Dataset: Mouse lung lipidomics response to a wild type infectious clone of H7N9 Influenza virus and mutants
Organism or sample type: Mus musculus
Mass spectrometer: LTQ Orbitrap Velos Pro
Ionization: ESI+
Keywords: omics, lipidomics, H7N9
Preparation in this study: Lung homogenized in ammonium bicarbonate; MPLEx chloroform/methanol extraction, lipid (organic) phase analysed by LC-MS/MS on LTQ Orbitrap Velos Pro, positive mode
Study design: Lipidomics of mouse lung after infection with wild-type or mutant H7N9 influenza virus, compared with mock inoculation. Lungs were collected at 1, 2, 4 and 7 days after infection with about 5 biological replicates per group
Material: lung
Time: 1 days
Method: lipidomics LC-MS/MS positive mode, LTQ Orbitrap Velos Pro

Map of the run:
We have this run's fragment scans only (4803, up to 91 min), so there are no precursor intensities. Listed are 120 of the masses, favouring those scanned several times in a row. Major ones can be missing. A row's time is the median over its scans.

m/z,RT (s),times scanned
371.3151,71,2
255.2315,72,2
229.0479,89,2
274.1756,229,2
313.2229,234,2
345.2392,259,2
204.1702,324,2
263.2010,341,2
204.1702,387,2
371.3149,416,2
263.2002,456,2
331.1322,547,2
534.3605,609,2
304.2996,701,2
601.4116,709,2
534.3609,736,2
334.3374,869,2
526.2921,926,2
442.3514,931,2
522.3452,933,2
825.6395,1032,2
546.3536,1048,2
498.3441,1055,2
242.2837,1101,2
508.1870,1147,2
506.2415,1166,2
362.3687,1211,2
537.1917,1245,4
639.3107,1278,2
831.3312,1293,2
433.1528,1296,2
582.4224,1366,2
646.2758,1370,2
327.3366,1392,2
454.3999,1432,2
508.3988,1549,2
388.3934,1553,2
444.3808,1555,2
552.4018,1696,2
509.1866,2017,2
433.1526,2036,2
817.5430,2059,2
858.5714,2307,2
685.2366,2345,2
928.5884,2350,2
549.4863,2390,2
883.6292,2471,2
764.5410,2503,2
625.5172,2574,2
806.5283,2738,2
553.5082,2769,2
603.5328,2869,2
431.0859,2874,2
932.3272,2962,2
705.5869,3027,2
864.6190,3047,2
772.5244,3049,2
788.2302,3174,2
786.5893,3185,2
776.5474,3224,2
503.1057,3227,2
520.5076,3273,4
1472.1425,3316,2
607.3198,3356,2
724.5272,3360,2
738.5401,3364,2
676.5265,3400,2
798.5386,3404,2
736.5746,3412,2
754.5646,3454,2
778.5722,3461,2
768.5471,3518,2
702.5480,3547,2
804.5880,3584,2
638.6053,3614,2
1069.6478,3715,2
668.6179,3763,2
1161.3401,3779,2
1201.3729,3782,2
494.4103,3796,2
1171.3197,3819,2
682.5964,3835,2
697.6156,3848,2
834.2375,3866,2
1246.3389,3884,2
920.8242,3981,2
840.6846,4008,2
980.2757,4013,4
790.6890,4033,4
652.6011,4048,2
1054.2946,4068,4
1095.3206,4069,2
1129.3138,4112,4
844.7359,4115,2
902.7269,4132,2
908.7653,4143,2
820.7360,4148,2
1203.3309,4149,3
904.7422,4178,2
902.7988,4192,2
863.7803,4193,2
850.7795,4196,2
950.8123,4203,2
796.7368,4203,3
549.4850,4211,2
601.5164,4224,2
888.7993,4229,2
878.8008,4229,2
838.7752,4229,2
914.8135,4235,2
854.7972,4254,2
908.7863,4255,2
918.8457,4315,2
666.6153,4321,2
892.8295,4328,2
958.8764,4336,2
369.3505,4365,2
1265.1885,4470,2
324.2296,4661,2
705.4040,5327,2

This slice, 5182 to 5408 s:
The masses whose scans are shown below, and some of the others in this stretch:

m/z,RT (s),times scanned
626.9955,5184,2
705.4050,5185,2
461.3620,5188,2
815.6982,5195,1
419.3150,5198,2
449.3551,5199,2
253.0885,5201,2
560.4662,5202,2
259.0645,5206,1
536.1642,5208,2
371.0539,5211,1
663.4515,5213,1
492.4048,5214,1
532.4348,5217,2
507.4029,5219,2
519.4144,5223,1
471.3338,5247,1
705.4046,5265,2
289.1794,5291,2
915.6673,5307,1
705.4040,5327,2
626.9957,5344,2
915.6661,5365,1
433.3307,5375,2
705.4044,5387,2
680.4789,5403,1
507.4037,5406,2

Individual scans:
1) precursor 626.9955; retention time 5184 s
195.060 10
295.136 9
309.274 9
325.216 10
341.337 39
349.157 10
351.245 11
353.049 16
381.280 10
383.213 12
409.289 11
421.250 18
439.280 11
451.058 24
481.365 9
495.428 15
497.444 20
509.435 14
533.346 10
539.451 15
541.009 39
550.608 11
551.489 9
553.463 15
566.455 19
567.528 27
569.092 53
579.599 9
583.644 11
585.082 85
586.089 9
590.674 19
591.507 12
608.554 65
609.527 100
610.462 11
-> Likely inorganic or metal-containing ion. A better scan would help confirm this.

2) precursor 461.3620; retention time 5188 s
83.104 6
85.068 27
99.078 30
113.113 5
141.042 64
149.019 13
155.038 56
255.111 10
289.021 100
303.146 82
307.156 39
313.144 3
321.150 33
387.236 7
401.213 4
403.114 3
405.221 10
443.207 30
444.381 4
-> Best ion formula, uncertain: C29H49O4+. A better scan would help confirm this. Much of the strong signal is not assigned to this ion.

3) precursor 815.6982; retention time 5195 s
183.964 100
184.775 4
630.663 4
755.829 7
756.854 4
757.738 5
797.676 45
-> Best ion formula, uncertain: C47H96N2O6P+. A better scan would help confirm this. Much of the strong signal is not assigned to this ion.

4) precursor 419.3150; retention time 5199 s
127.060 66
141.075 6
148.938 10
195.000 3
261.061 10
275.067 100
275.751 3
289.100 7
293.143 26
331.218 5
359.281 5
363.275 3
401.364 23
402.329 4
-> Best ion formula, uncertain: C26H43O4+. A better scan would help confirm this. Much of the strong signal is not assigned to this ion.

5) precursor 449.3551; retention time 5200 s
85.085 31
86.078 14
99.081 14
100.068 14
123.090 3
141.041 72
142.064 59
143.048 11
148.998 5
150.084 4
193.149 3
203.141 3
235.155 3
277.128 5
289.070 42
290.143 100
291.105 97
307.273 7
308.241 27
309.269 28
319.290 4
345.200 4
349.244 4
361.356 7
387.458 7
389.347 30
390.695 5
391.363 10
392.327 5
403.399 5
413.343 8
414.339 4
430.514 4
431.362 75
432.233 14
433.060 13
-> Small ions: 142.064 C10H8N+, 99.081 C6H11O+. No confident formula. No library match.

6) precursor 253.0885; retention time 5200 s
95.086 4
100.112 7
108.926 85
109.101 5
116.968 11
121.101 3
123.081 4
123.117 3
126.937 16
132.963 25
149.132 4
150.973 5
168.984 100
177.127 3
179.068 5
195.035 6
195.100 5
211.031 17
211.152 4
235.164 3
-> Small ions: 109.101 C8H13+. No confident formula. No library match.

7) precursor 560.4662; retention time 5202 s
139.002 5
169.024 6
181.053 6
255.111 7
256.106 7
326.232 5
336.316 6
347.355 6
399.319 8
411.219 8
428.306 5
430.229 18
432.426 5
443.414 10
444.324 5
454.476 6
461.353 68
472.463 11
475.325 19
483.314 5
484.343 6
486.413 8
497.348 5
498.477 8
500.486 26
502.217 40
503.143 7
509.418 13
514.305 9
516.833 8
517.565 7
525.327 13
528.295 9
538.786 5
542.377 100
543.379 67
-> Best ion formula, uncertain: C35H62NO4+. A better scan would help confirm this.

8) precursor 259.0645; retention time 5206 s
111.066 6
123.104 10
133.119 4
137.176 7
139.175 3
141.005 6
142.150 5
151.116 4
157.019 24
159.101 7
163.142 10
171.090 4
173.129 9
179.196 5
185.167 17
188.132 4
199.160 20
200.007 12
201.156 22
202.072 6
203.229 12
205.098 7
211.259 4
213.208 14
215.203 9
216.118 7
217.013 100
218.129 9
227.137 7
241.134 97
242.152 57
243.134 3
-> No confident formula. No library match.

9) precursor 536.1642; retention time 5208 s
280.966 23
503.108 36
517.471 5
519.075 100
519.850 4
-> Likely siloxane background ion. A better scan would help confirm this.

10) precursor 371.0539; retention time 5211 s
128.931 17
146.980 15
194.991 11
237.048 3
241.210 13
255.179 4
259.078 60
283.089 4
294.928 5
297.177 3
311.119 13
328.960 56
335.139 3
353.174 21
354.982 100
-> Likely metal adduct ion. A better scan would help confirm this.

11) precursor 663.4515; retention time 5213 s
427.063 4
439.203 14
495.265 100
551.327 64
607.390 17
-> Mass differences fit C4H8 to 607.390. Assigned ions: 551.327 C34H48O4P+, 495.265 C30H40O4P+. [M+H]+ of C42H63O4P, probably Tris(2,4-di-tert-butylphenyl)phosphate, CC(C)(C)c1ccc(OP(=O)(Oc2ccc(C(C)(C)C)cc2C(C)(C)C)Oc2ccc(C(C)(C)C)cc2C(C)(C)C)c(C(C)(C)C)c1. Likely class: Organic phosphoric acids and derivatives.
Possible structures for C42H63O4P [M+H]+ (probability): Tris(2,4-di-tert-butylphenyl)phosphate, CC(C)(C)c1ccc(OP(=O)(Oc2ccc(C(C)(C)C)cc2C(C)(C)C)Oc2ccc(C(C)(C)C)cc2C(C)(C)C)c(C(C)(C)C)c1 (80%); tris(3,5-ditert-butylphenyl) phosphate, CC(C)(C)c1cc(OP(=O)(Oc2cc(C(C)(C)C)cc(C(C)(C)C)c2)Oc2cc(C(C)(C)C)cc(C(C)(C)C)c2)cc(C(C)(C)C)c1 (4%); something else (16%)

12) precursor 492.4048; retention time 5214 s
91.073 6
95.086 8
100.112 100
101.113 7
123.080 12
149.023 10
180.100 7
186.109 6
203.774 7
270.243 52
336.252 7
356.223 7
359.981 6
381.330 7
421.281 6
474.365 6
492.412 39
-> Best ion formula, uncertain: C30H54NO4+. A better scan would help confirm this.

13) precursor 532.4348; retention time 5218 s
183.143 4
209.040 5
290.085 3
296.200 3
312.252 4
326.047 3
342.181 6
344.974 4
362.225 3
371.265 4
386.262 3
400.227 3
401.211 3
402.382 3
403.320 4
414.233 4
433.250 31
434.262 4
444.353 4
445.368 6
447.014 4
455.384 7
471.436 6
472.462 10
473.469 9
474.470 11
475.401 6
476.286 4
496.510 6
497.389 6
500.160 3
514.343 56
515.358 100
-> Best ion formula, uncertain: C33H58NO4+. A better scan would help confirm this. Much of the strong signal is not assigned to this ion.

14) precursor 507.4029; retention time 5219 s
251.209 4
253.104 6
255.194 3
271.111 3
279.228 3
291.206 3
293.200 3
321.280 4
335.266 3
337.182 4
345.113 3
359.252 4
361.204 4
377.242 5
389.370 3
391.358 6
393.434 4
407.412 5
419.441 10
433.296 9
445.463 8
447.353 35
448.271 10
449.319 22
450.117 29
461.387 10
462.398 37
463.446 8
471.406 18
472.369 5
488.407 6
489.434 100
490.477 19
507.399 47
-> Best ion formula, uncertain: C31H55O5+. A better scan would help confirm this. Much of the strong signal is not assigned to this ion.

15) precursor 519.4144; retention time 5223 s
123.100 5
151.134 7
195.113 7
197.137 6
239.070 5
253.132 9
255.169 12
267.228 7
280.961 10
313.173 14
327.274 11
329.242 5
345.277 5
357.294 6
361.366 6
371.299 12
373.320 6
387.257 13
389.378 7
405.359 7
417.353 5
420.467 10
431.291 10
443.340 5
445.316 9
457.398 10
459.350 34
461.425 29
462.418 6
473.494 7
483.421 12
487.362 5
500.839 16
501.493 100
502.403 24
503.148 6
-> Best ion formula, uncertain: C31H55N2O4+. A better scan would help confirm this.

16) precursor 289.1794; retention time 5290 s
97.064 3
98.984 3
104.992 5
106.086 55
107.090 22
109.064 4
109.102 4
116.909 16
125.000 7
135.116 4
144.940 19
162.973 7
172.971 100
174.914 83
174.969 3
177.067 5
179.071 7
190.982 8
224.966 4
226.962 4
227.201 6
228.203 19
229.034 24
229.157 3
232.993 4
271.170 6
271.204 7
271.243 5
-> Best ion formula, uncertain: C18H25O3+. The call may need more than this one scan. Much of the strong signal is not assigned to this ion.

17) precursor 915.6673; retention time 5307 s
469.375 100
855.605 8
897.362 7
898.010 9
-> Best ion formula, uncertain: C56H92NaO8+. A better scan would help confirm this. Much of the strong signal is not assigned to this ion.

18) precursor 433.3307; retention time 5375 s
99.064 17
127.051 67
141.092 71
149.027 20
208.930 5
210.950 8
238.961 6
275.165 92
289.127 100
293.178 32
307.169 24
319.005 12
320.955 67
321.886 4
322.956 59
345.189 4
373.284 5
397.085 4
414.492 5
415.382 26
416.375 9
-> Best ion formula, uncertain: C27H45O4+. Much of the strong signal is not assigned to this ion.

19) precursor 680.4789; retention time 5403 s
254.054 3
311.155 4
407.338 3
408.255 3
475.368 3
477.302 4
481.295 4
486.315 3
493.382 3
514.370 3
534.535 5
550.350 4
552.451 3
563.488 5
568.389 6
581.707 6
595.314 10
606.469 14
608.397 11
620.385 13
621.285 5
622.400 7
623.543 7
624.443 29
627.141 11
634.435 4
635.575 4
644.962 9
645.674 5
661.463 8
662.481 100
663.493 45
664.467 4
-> Best ion formula, uncertain: C42H67NO4P+. This ion alone may not settle the call. Much of the strong signal is not assigned to this ion.

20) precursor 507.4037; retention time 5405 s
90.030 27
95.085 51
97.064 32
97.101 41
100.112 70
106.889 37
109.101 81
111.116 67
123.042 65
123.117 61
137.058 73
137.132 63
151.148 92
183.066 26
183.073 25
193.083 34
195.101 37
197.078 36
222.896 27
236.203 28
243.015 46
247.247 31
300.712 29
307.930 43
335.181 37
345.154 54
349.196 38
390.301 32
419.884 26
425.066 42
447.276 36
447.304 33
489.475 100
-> Peaks explained: 151.148 C11H19+, 109.101 C8H13+. Best ion formula, uncertain: C31H55O5+.

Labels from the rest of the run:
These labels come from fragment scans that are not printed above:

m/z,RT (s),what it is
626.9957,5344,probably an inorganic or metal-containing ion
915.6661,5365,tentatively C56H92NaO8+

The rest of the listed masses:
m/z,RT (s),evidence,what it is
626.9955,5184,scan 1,probably an inorganic or metal-containing ion
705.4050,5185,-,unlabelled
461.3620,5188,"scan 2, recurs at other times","tentatively C29H49O4+ (the spectrum may be mixed) (perhaps background, or a peak's tail)"
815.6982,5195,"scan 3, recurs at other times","tentatively C47H96N2O6P+ (the spectrum may be mixed) (perhaps background, or a peak's tail)"
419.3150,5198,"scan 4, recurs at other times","tentatively C26H43O4+ (the spectrum may be mixed) (perhaps background, or a peak's tail)"
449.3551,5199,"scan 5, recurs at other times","unlabelled (perhaps background, or a peak's tail)"
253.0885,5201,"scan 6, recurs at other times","unlabelled (perhaps background, or a peak's tail)"
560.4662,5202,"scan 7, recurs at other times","tentatively C35H62NO4+ (perhaps background, or a peak's tail)"
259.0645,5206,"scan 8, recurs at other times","unlabelled (perhaps background, or a peak's tail)"
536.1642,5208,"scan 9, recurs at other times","probably a siloxane background ion (perhaps background, or a peak's tail)"
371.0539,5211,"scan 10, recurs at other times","probably a metal adduct ion (perhaps background, or a peak's tail)"
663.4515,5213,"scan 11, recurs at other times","likely Tris(2,4-di-tert-butylphenyl)phosphate, C42H63O4P [M+H]+, usually a lab contaminant (perhaps background, or a peak's tail)"
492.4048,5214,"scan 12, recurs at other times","tentatively C30H54NO4+ (perhaps background, or a peak's tail)"
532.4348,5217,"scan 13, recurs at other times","tentatively C33H58NO4+ (the spectrum may be mixed) (perhaps background, or a peak's tail)"
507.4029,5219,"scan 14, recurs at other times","tentatively C31H55O5+ (the spectrum may be mixed) (perhaps background, or a peak's tail)"
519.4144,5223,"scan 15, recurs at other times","tentatively C31H55N2O4+ (perhaps background, or a peak's tail)"
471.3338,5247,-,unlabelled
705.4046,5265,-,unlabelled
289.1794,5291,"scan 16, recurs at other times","tentatively C18H25O3+ (the spectrum may be mixed) (perhaps background, or a peak's tail)"
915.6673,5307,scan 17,tentatively C56H92NaO8+ (the spectrum may be mixed)
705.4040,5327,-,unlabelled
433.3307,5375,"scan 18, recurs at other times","tentatively C27H45O4+ (the spectrum may be mixed) (perhaps background, or a peak's tail)"
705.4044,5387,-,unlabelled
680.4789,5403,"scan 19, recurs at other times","tentatively C42H67NO4P+ (the spectrum may be mixed) (perhaps background, or a peak's tail)"
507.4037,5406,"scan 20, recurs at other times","tentatively C31H55O5+ (perhaps background, or a peak's tail)"